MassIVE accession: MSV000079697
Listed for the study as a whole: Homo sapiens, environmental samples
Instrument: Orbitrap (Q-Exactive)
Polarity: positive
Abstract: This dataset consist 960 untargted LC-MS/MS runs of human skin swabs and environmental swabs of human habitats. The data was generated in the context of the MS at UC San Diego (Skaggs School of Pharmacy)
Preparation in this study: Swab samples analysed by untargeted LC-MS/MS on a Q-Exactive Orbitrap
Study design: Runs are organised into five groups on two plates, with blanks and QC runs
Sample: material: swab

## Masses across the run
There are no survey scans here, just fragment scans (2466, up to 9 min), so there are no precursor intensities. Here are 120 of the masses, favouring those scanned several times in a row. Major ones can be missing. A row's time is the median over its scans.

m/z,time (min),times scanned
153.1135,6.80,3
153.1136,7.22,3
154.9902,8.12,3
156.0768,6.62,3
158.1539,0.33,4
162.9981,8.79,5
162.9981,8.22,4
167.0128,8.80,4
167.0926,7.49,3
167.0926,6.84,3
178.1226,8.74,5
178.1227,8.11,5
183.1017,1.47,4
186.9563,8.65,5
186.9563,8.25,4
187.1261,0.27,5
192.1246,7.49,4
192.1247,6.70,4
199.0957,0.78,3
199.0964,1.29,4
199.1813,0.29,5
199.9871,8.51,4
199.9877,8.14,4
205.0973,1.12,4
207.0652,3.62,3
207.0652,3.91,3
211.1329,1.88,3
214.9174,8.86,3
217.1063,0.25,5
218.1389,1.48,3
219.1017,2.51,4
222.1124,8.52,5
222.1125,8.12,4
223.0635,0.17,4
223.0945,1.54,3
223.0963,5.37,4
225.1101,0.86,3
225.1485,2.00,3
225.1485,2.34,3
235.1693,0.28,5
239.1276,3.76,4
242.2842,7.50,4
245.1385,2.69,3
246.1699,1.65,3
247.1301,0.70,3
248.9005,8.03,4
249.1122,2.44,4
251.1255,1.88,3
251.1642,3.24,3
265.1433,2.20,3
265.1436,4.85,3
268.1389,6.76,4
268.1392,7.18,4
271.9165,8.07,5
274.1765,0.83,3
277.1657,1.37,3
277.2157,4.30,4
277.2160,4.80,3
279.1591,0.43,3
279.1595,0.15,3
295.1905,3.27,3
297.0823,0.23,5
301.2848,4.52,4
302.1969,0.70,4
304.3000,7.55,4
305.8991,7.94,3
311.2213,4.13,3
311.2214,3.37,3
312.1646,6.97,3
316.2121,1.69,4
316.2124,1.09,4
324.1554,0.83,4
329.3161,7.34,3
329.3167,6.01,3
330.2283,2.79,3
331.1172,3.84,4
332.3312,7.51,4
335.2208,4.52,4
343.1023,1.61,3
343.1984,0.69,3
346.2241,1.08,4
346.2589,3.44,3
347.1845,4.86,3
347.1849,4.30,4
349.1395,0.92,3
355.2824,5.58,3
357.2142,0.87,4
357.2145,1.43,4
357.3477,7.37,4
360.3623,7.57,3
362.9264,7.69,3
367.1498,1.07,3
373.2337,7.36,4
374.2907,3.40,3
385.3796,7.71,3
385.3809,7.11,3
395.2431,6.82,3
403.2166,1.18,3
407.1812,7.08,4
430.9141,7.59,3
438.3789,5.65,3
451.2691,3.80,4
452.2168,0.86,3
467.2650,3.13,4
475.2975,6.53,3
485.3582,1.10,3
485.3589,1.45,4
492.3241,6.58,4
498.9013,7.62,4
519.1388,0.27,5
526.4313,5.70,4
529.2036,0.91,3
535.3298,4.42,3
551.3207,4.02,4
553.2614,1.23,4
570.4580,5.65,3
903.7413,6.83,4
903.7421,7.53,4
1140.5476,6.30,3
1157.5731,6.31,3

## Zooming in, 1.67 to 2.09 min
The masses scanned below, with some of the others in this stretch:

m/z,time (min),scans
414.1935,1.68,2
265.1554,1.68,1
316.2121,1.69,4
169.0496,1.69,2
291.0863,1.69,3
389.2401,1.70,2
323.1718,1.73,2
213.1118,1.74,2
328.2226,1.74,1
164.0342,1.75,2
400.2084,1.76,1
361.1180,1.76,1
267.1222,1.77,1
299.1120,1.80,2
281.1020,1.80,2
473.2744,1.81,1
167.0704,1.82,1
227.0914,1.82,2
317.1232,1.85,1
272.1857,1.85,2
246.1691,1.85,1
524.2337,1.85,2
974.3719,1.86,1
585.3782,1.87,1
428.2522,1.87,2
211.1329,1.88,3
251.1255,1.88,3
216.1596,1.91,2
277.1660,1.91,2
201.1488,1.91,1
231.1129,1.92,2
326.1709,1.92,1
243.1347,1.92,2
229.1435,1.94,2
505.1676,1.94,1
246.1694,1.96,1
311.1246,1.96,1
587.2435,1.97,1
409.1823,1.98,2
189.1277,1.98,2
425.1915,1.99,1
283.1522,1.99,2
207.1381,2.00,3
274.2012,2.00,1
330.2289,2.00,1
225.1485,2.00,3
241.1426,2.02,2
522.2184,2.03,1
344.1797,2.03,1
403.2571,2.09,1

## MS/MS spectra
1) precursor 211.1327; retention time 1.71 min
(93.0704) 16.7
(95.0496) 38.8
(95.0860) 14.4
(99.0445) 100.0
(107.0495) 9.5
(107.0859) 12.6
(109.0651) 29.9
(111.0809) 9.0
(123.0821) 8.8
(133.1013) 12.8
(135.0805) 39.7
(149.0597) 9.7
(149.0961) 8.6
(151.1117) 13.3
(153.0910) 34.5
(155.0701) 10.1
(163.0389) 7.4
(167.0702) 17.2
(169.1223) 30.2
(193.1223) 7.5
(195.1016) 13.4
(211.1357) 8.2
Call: Composition C12H19O3+; not identified further.
Annotated peaks:
- 93.0704 C7H9+ (C5H10O3 lost)
- 95.0496 C6H7O+ (C6H12O2 lost)
- 95.0860 C7H11+ (C5H8O3 lost)
- 99.0445 C5H7O2+ (C7H12O lost)
- 107.0495 C7H7O+ (C5H12O2 lost)
- 107.0859 C8H11+ (C4H8O3 lost)
- 109.0651 C7H9O+ (C5H10O2 lost)
- 111.0809 C7H11O+ (C5H8O2 lost)
- 149.0597 C9H9O2+
- 149.0961 C10H13O+ (C2H6O2 lost)
- 151.1117 C10H15O+ (C2H4O2 lost)
- 153.0910 C9H13O2+ (C3H6O lost)
- 155.0701 C8H11O3+ (C4H8 lost)
- 167.0702 C9H11O3+ (C3H8 lost)
- 169.1223 C10H17O2+ (C2H2O lost)
- 193.1223 C12H17O2+ (H2O lost)
- 195.1016 C11H15O3+ (CH4 lost)

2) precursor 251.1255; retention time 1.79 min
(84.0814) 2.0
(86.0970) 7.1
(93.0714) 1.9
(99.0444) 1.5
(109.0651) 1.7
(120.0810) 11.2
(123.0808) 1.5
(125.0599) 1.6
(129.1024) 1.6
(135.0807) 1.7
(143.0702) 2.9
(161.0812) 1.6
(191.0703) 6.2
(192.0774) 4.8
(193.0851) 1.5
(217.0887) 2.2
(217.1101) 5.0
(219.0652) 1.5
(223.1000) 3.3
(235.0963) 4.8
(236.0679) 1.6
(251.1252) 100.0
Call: Small ions: 129.1024 C6H13N2O+, 125.0599 C7H9O2+, 120.0810 C8H10N+, 109.0651 C7H9O+, 99.0444 C5H7O2+, 86.0970 C5H12N+, 84.0814 C5H10N+. Often a marker: 120.0810 (phenylalanine immonium), 86.0970 (leucine or isoleucine immonium), 84.0814 (lysine or pipecolate immonium); isomers are possible. Formula: undetermined. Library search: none.

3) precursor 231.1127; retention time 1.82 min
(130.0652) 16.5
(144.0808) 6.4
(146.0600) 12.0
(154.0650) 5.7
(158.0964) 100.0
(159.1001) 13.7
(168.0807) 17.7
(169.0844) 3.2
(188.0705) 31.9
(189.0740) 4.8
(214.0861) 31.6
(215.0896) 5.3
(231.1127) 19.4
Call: Tetrahydroharman-3-carboxylic acid, C13H14N2O2, [M+H]+, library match (level 2). SMILES CC1NC(C(=O)O)Cc2c1[nH]c1ccccc21.
Annotated peaks:
- 130.0652 C9H8N+ indolylmethyl (quinolinium)
- 144.0808 C10H10N+ (C3H5NO2 lost)
- 146.0600 C9H8NO+ (C4H7NO lost)
- 154.0650 C11H8N+ (C2H7NO2 lost)
- 158.0964 C11H12N+ (C2H3NO2 lost)
- 168.0807 C12H10N+ (CH5NO2 lost)
- 188.0705 C11H10NO2+ (C2H5N lost)
- 214.0861 C13H12NO2+ (NH3 lost)
- 231.1127 C13H15N2O2+ precursor

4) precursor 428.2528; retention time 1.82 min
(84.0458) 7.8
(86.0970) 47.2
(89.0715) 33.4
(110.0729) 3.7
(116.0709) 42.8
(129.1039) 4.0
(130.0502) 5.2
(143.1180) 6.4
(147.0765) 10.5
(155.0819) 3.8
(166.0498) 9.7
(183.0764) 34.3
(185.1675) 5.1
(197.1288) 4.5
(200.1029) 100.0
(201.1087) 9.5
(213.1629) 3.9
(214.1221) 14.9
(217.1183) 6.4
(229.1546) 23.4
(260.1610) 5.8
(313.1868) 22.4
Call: Likely formula C19H33N5O6 ([M+H]+, ion C19H34N5O6+).
Annotated peaks:
- 86.0970 C5H12N+
- 89.0715 C3H9N2O+
- 116.0709 C5H10NO2+
- 130.0502 C5H8NO3+
- 143.1180 C7H15N2O+
- 147.0765 C5H11N2O3+
- 166.0498 C8H8NO3+
- 183.0764 C8H11N2O3+
- 197.1288 C10H17N2O2+
- 200.1029 C8H14N3O3+
- 214.1221 C14H16NO+
- 217.1183 C9H17N2O4+
- 229.1546 C11H21N2O3+ (C8H13N3O3 lost)
- 260.1610 C11H22N3O4+ (C8H12N2O2 lost)
- 313.1868 C14H25N4O4+ (C5H9NO2 lost)
Candidates for C19H33N5O6 [M+H]+, with the chance of each:
- CC(C)CC(NC(=O)C(CCC(N)=O)NC(=O)C(C)N)C(=O)N1CCCC1C(=O)O (in silico), p=6%
- CCC(C)C(NC(=O)C(CCC(N)=O)NC(=O)C(C)N)C(=O)N1CCCC1C(=O)O (in silico), p=6%
- none of these, p=88%

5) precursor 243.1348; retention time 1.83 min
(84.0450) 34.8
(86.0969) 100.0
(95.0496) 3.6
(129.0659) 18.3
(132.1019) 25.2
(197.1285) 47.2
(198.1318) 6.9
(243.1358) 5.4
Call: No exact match. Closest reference: Pyroglutamylvaline, CC(C)C(NC(=O)C1CCC(=O)N1)C(=O)O ([M+H]+ 229.1183), shifted by +14.0157 (+CH2). (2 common, 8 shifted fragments) Ion C11H19N2O4+, neutral C11H18N2O4. Most simply one more CH2 (methylated form or homolog), position undetermined. Treat the relationship as a lead only.
Annotated peaks:
- 84.0450 C4H6NO+ (C7H13NO3 lost)
- 86.0969 C5H12N+ (C6H7NO4 lost)
- 129.0659 C5H9N2O2+ (C6H10O2 lost)
- 132.1019 C6H14NO2+ (C5H5NO2 lost)
- 197.1285 C10H17N2O2+ (CH2O2 lost)
- 243.1358 C11H19N2O4+ precursor

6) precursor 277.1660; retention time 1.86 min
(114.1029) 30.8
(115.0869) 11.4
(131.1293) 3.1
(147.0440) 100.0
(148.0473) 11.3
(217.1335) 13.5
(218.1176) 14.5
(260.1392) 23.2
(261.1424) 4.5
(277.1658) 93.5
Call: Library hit: Coumaroyl agmatine; C14H20N4O2; [M+H]+; NC(N)=NCCCCNC(=O)C=Cc1ccc(O)cc1. (Cinnamic acids and derivatives).
Annotated peaks:
- 114.1029 C5H12N3+ (C9H9NO2 lost)
- 115.0869 C5H11N2O+ (C9H10N2O lost)
- 131.1293 C5H15N4+ (C9H6O2 lost)
- 147.0440 C9H7O2+ coumaroyl acylium
- 217.1335 C13H17N2O+ (CH4N2O lost)
- 218.1176 C13H16NO2+ (CH5N3 lost)
- 260.1392 C14H18N3O2+ (NH3 lost)
- 277.1658 C14H21N4O2+ precursor

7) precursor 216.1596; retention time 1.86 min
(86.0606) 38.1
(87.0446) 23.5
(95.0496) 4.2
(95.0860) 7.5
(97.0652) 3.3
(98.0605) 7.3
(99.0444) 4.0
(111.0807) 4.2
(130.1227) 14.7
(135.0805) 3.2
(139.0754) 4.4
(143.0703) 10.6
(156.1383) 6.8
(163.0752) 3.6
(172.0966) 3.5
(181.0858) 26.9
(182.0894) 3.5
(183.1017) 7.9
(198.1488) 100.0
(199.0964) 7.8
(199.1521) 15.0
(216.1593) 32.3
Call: Likely formula C11H21NO3 ([M+H]+, ion C11H22NO3+).
Annotated peaks:
- 86.0606 C4H8NO+ (C7H14O2 lost)
- 87.0446 C4H7O2+ (C7H15NO lost)
- 95.0496 C6H7O+
- 95.0860 C7H11+ (C4H11NO3 lost)
- 98.0605 C5H8NO+ (C6H14O2 lost)
- 111.0807 C7H11O+ (C4H11NO2 lost)
- 130.1227 C7H16NO+ (C4H6O2 lost)
- 139.0754 C8H11O2+
- 143.0703 C7H11O3+ (C4H11N lost)
- 156.1383 C9H18NO+ (C2H4O2 lost)
- 198.1488 C11H20NO2+ (H2O lost)
- 216.1593 C11H22NO3+ precursor

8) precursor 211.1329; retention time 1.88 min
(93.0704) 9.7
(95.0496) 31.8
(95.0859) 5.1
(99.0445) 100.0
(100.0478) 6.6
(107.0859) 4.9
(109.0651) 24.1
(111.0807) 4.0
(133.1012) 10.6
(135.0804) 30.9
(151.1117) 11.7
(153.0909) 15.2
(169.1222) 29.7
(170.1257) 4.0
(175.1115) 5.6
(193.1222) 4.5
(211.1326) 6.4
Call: Composition C12H19O3+; not identified further.
Annotated peaks:
- 93.0704 C7H9+ (C5H10O3 lost)
- 95.0496 C6H7O+ (C6H12O2 lost)
- 95.0859 C7H11+ (C5H8O3 lost)
- 99.0445 C5H7O2+ (C7H12O lost)
- 107.0859 C8H11+ (C4H8O3 lost)
- 109.0651 C7H9O+ (C5H10O2 lost)
- 111.0807 C7H11O+ (C5H8O2 lost)
- 151.1117 C10H15O+ (C2H4O2 lost)
- 153.0909 C9H13O2+ (C3H6O lost)
- 169.1222 C10H17O2+ (C2H2O lost)
- 175.1115 C12H15O+ (2 H2O lost)
- 193.1222 C12H17O2+ (H2O lost)
- 211.1326 C12H19O3+ precursor

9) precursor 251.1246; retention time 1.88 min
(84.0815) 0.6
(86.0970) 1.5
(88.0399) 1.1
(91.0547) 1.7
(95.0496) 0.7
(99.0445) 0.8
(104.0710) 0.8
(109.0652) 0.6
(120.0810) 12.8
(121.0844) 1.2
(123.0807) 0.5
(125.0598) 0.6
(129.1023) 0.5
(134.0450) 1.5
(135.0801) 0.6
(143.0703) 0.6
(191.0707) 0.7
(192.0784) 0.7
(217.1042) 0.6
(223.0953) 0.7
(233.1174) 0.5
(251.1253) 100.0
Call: Ranked ion formulas (unconfirmed): C9H19N2O6+ 0.62. The first would be C9H18N2O6 as [M+H]+. Assuming C9H19N2O6+: assigned ions: 143.0703 C7H11O3+, 134.0450 C4H8NO4+, 129.1023 C6H13N2O+, 125.0598 C7H9O2+, 120.0810 C8H10N+, 109.0652 C7H9O+, 104.0710 C4H10NO2+, 99.0445 C5H7O2+, 95.0496 C6H7O+, 91.0547 C7H7+, 88.0399 C3H6NO2+, 86.0970 C5H12N+, 84.0815 C5H10N+. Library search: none.

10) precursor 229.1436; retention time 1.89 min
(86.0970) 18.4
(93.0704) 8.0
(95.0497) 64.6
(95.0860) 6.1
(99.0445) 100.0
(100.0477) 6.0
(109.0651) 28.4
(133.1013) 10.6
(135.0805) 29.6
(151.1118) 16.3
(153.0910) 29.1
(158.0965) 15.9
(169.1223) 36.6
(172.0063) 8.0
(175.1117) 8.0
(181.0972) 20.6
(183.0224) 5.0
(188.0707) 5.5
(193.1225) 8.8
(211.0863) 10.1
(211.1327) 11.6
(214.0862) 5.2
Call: Formula C12H20O4 ([M+H]+), rings plus double bonds: 3. No structure assigned.
Annotated peaks:
- 93.0704 C7H9+ (C5H12O4 lost)
- 95.0497 C6H7O+ (C6H14O3 lost)
- 95.0860 C7H11+ (C5H10O4 lost)
- 99.0445 C5H7O2+ (C7H14O2 lost)
- 109.0651 C7H9O+ (C5H12O3 lost)
- 151.1118 C10H15O+ (C2H6O3 lost)
- 153.0910 C9H13O2+ (C3H8O2 lost)
- 169.1223 C10H17O2+ (C2H4O2 lost)
- 175.1117 C12H15O+ (3 H2O lost)
- 193.1225 C12H17O2+ (2 H2O lost)
- 211.1327 C12H19O3+ (H2O lost)

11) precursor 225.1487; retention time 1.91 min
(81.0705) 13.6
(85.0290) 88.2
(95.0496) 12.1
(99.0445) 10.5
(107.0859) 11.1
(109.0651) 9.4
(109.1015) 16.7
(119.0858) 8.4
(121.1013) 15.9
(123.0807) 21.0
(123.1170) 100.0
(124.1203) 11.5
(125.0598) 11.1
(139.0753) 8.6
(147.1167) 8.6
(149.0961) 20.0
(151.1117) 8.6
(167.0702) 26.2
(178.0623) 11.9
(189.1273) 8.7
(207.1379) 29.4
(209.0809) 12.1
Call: Composition C13H21O3+; not identified further.
Annotated peaks:
- 81.0705 C6H9+ (C7H12O3 lost)
- 85.0290 C4H5O2+ (C9H16O lost)
- 95.0496 C6H7O+ (C7H14O2 lost)
- 99.0445 C5H7O2+ (C8H14O lost)
- 107.0859 C8H11+ (C5H10O3 lost)
- 109.0651 C7H9O+ (C6H12O2 lost)
- 109.1015 C8H13+ (C5H8O3 lost)
- 119.0858 C9H11+ (C4H10O3 lost)
- 123.1170 C9H15+ (C4H6O3 lost)
- 125.0598 C7H9O2+ (C6H12O lost)
- 139.0753 C8H11O2+ (C5H10O lost)
- 147.1167 C11H15+ (C2H6O3 lost)
- 149.0961 C10H13O+ (C3H8O2 lost)
- 151.1117 C10H15O+ (C3H6O2 lost)
- 167.0702 C9H11O3+ (C4H10 lost)
- 189.1273 C13H17O+ (2 H2O lost)
- 207.1379 C13H19O2+ (H2O lost)

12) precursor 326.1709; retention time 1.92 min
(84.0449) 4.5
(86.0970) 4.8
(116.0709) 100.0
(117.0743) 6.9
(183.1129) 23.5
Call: Likely formula C15H23N3O5 ([M+H]+, ion C15H24N3O5+). Class: Carboxylic acids and derivatives.
Annotated peaks:
- 84.0449 C4H6NO+
- 86.0970 C5H12N+
- 116.0709 C5H10NO2+
- 183.1129 C9H15N2O2+ (C6H9NO3 lost)
Candidates, with the chance of each:
- CC(C)C(NC(=O)C1CCC(=O)N1)C(=O)N1CCCC1C(=O)O as [M+H]+ (in silico), p=17%
- Glu-Val-Pro, CC(C)C(NC(=O)C(N)CCC(=O)O)C(=O)N1CCCC1C(=O)O as [M+H-H2O]+, p=8%
- none of these, p=75%

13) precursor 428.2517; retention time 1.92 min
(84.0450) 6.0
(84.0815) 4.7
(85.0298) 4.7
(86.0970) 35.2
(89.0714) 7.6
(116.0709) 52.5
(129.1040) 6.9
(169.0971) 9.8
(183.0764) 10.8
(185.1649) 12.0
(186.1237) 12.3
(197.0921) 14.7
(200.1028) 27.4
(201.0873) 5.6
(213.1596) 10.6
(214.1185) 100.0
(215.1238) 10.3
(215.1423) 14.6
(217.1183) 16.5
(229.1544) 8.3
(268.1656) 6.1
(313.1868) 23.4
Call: Likely formula C19H33N5O6 ([M+H]+, ion C19H34N5O6+). A better scan would help confirm this.
Annotated peaks:
- 84.0450 C4H6NO+
- 84.0815 C5H10N+
- 86.0970 C5H12N+
- 89.0714 C3H9N2O+
- 116.0709 C5H10NO2+
- 169.0971 C8H13N2O2+
- 183.0764 C8H11N2O3+
- 185.1649 C10H21N2O+
- 186.1237 C8H16N3O2+
- 197.0921 C9H13N2O3+
- 200.1028 C8H14N3O3+
- 201.0873 C8H13N2O4+
- 213.1596 C11H21N2O2+
- 214.1185 C9H16N3O3+
- 217.1183 C9H17N2O4+
- 229.1544 C11H21N2O3+ (C8H13N3O3 lost)
- 268.1656 C13H22N3O3+ (C6H12N2O3 lost)
- 313.1868 C14H25N4O4+ (C5H9NO2 lost)

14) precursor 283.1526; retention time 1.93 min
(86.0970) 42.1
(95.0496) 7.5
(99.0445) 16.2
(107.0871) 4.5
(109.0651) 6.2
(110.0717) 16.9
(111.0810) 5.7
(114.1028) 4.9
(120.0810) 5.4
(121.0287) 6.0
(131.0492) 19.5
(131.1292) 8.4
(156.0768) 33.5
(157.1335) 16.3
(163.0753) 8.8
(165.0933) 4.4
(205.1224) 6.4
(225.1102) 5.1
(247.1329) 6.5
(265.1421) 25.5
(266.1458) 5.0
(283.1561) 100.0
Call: Mass differences fit H2O to 265.1421. Small ions: 157.1335 C8H17N2O+, 156.0768 C6H10N3O2+, 131.1292 C5H15N4+, 120.0810 C8H10N+, 114.1028 C5H12N3+, 111.0810 C7H11O+, 109.0651 C7H9O+, 99.0445 C5H7O2+, 95.0496 C6H7O+, 86.0970 C5H12N+. Often a marker: 86.0970 (leucine or isoleucine immonium); isomers are possible. Formula: undetermined. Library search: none.

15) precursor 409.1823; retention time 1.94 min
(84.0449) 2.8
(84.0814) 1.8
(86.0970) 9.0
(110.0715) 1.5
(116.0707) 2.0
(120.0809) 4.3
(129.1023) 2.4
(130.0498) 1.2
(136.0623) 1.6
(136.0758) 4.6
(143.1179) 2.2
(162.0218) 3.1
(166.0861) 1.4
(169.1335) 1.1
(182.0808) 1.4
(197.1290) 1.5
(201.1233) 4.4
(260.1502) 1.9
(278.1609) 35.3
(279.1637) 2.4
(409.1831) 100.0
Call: Small ions: 143.1179 C7H15N2O+, 136.0758 C8H10NO+, 129.1023 C6H13N2O+, 120.0809 C8H10N+, 116.0707 C5H10NO2+, 86.0970 C5H12N+, 84.0814 C5H10N+, 84.0449 C4H6NO+. Often a marker: 86.0970 (leucine or isoleucine immonium); isomers are possible. Ranked ion formulas (unconfirmed): C16H29N2O10+ 0.40. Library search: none.

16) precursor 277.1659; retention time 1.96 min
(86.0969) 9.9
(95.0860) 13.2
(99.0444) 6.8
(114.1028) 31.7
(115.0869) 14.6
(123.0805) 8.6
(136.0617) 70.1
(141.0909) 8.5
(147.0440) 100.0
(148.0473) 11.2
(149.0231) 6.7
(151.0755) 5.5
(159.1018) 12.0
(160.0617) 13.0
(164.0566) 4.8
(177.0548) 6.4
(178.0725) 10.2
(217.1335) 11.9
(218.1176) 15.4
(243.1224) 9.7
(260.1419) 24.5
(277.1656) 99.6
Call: [M+H]+ of C14H20N4O2; probably Coumaroyl agmatine, NC(N)=NCCCCNC(=O)C=Cc1ccc(O)cc1 or a near isomer. Class: Cinnamic acids and derivatives.
Annotated peaks:
- 86.0969 C5H12N+ (C9H9N3O2 lost)
- 95.0860 C7H11+ (C7H10N4O2 lost)
- 99.0444 C5H7O2+ (C9H14N4 lost)
- 114.1028 C5H12N3+ (C9H9NO2 lost)
- 115.0869 C5H11N2O+ (C9H10N2O lost)
- 141.0909 C8H13O2+ (C6H8N4 lost)
- 147.0440 C9H7O2+ (C5H14N4 lost)
- 151.0755 C9H11O2+ (C5H10N4 lost)
- 217.1335 C13H17N2O+ (CH4N2O lost)
- 218.1176 C13H16NO2+ (CH5N3 lost)
- 277.1656 C14H21N4O2+ precursor
Candidates for C14H20N4O2 [M+H]+, with the chance of each:
- Coumaroyl agmatine, NC(N)=NCCCCNC(=O)C=Cc1ccc(O)cc1, p=43%
- none of these, p=57%

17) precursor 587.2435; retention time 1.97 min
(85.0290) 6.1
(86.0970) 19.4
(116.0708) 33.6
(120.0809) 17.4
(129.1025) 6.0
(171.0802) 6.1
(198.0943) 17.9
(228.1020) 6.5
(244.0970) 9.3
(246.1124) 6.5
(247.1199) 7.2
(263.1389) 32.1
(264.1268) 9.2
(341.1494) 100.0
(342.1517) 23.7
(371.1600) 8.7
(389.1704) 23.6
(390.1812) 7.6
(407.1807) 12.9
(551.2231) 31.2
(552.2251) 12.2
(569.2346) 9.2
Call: Tentative composition C26H39N2O13+.
Annotated peaks:
- 85.0290 C4H5O2+
- 86.0970 C5H12N+
- 116.0708 C5H10NO2+
- 120.0809 C8H10N+
- 129.1025 C6H13N2O+
- 171.0802 C12H11O+
- 228.1020 C14H14NO2+
- 244.0970 C14H14NO3+
- 246.1124 C14H16NO3+
- 263.1389 C14H19N2O3+
- 389.1704 C20H25N2O6+ (C6H14O7 lost)
- 407.1807 C20H27N2O7+ (C6H12O6 lost)
- 551.2231 C26H35N2O11+ (2 H2O lost)
- 569.2346 C26H37N2O12+ (H2O lost)

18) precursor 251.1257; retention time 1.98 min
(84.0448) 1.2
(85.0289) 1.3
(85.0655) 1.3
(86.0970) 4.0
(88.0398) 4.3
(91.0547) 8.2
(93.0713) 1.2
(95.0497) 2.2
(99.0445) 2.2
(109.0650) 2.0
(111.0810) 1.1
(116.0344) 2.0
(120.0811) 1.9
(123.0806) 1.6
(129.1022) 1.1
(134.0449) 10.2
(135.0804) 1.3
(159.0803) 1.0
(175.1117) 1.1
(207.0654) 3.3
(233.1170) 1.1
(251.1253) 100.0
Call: Elutes with scan 10, and together they fit one molecule, C12H20O4, as [M+H]+ there and [M+Na]+ here. From this scan alone: Small ions: 129.1022 C6H13N2O+, 120.0811 C8H10N+, 116.0344 C4H6NO3+, 111.0810 C7H11O+, 109.0650 C7H9O+, 99.0445 C5H7O2+, 95.0497 C6H7O+, 88.0398 C3H6NO2+, 86.0970 C5H12N+, 85.0655 C5H9O+, 85.0289 C4H5O2+, 84.0448 C4H6NO+. Often a marker: 120.0811 (phenylalanine immonium), 86.0970 (leucine or isoleucine immonium); isomers are possible. Formula: undetermined. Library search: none.

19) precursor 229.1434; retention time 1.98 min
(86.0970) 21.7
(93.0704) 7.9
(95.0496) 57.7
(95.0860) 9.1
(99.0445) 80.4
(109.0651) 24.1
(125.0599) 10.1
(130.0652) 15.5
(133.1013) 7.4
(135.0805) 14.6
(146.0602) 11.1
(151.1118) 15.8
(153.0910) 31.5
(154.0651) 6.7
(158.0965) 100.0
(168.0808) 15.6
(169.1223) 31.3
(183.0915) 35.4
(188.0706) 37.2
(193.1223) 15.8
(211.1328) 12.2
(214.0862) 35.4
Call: Mass differences fit H2O to 211.1328, 2 H2O to 193.1223, C2H4O2 to 169.1223. Small ions: 158.0965 C11H12N+, 151.1118 C10H15O+, 130.0652 C9H8N+, 125.0599 C7H9O2+, 109.0651 C7H9O+, 99.0445 C5H7O2+, 95.0860 C7H11+, 95.0496 C6H7O+, 93.0704 C7H9+, 86.0970 C5H12N+. Often a marker: 130.0652 (indole methylene), 86.0970 (leucine or isoleucine immonium); isomers are possible. Formula: undetermined. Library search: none.

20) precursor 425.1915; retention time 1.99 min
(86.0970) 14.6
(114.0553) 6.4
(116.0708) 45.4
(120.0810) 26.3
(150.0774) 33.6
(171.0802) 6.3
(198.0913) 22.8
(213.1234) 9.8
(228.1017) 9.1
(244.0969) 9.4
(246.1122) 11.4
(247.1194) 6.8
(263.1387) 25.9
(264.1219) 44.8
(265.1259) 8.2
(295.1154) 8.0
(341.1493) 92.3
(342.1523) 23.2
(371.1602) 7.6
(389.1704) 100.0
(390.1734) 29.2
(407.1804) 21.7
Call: Likely formula C20H28N2O8 ([M+H]+, ion C20H29N2O8+). Class: Carboxylic acids and derivatives.
Annotated peaks:
- 86.0970 C5H12N+
- 114.0553 C5H8NO2+
- 116.0708 C5H10NO2+
- 120.0810 C8H10N+
- 171.0802 C12H11O+
- 198.0913 C13H12NO+
- 213.1234 C10H17N2O3+
- 228.1017 C14H14NO2+ (C6H15NO6 lost)
- 244.0969 C14H14NO3+ (C6H15NO5 lost)
- 246.1122 C14H16NO3+ (C6H13NO5 lost)
- 263.1387 C14H19N2O3+ (C6H10O5 lost)
- 341.1493 C19H21N2O4+
- 371.1602 C20H23N2O5+ (3 H2O lost)
- 389.1704 C20H25N2O6+ (2 H2O lost)
- 407.1804 C20H27N2O7+ (H2O lost)
Candidates for C20H28N2O8 [M+H]+, with the chance of each:
- O=C(CNC(Cc1ccccc1)C(=O)N1CCCC1C(=O)O)C(O)C(O)C(O)CO (in silico), p=19%
- O=C(O)C1CCCN1C(=O)C(Cc1ccccc1)NCC1(O)OC(CO)C(O)C1O (in silico), p=4%
- none of these, p=77%

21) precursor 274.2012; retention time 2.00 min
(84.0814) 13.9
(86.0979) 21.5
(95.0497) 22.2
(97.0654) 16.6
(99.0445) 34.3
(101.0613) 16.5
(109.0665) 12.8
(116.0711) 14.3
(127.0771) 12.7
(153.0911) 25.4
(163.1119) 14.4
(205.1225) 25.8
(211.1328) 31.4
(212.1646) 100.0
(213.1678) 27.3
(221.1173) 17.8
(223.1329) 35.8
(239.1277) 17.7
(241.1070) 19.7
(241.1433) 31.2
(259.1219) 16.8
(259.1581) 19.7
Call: Tentative composition C14H28NO4+. A better scan would help confirm this.

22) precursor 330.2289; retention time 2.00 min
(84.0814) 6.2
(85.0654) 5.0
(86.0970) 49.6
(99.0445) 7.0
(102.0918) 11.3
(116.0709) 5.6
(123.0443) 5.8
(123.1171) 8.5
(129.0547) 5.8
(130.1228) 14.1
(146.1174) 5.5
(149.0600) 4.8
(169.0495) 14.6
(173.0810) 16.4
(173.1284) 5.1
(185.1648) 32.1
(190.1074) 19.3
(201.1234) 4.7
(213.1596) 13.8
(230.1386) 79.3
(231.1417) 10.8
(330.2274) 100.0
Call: Tentative composition C17H32NO5+. A better scan would help confirm this.
Annotated peaks:
- 84.0814 C5H10N+
- 85.0654 C5H9O+
- 86.0970 C5H12N+
- 99.0445 C5H7O2+
- 102.0918 C5H12NO+
- 116.0709 C5H10NO2+
- 123.0443 C7H7O2+
- 123.1171 C9H15+
- 129.0547 C6H9O3+
- 130.1228 C7H16NO+
- 146.1174 C7H16NO2+ (C10H16O3 lost)
- 149.0600 C9H9O2+
- 169.0495 C8H9O4+
- 173.0810 C8H13O4+ (C9H19NO lost)
- 190.1074 C8H16NO4+ (C9H16O lost)
- 230.1386 C11H20NO4+ (C6H12O lost)
- 330.2274 C17H32NO5+ precursor

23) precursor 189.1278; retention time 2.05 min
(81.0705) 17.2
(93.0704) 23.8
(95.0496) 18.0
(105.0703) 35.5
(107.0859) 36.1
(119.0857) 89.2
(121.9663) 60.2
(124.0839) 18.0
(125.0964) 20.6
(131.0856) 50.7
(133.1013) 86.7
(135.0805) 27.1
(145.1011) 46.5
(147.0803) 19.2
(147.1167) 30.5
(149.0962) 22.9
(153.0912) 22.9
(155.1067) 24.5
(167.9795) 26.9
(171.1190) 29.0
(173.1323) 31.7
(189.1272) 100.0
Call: Mass differences fit C2H2O to 147.1167, C3H6 to 147.0803. Small ions: 173.1323 C13H17+, 149.0962 C10H13O+, 147.1167 C11H15+, 145.1011 C11H13+, 131.0856 C10H11+, 119.0857 C9H11+, 107.0859 C8H11+, 105.0703 C8H9+, 95.0496 C6H7O+, 93.0704 C7H9+, 81.0705 C6H9+. Formula: undetermined. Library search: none.

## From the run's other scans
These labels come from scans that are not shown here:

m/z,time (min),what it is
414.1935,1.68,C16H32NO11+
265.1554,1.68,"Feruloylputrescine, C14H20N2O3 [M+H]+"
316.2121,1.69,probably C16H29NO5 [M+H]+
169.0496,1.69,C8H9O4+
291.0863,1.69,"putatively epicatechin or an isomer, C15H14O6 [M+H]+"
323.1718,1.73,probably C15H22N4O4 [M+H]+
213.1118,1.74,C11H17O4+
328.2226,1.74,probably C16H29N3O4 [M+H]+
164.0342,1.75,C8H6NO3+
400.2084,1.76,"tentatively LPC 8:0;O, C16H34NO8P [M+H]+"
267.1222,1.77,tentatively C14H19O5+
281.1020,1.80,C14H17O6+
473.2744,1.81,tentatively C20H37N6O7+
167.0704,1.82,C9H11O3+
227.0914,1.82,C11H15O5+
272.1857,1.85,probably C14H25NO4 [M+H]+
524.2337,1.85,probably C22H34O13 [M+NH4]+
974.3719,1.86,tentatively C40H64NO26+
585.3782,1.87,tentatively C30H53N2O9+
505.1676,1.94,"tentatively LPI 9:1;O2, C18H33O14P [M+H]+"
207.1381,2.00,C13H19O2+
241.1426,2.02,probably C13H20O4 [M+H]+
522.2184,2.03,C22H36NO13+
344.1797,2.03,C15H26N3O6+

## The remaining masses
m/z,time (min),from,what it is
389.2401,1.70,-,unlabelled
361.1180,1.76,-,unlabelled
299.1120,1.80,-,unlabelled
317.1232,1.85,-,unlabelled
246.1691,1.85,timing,probably [M+NH4]+ of the molecule that gives 229.1435 (C12H20O4)
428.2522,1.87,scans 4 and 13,probably C19H33N5O6 [M+H]+
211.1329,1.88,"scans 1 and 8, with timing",probably [M+H-H2O]+ of the molecule that gives 229.1435 (C12H20O4)
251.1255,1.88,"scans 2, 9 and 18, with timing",probably [M+Na]+ of the molecule that gives 229.1435 (C12H20O4)
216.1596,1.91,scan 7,probably C11H21NO3 [M+H]+
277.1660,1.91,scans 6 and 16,"putatively Coumaroyl agmatine, C14H20N4O2 [M+H]+"
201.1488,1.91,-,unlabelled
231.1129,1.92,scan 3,"putatively Tetrahydroharman-3-carboxylic acid, C13H14N2O2 [M+H]+"
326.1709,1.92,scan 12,probably C15H23N3O5 [M+H]+
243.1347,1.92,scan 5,probably C11H18N2O4 [M+H]+
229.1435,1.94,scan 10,probably C12H20O4 [M+H]+
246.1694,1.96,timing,probably [M+NH4]+ of the molecule that gives 229.1435 (C12H20O4)
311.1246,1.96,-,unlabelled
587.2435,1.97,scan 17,tentatively C26H39N2O13+
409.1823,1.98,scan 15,unlabelled
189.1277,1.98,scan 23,unlabelled
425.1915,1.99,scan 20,probably C20H28N2O8 [M+H]+
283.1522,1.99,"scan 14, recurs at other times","unlabelled (perhaps background, or a peak's tail)"
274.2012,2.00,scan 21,tentatively C14H28NO4+
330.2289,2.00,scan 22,tentatively C17H32NO5+
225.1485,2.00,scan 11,C13H21O3+
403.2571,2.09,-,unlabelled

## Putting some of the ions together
- At 1.94 min, 5 masses probably come from one molecule, C12H20O4: 229.1435 [M+H]+, 251.1255 [M+Na]+, 246.1691 [M+NH4]+, 246.1694 [M+NH4]+ and 211.1329 [M+H-H2O]+.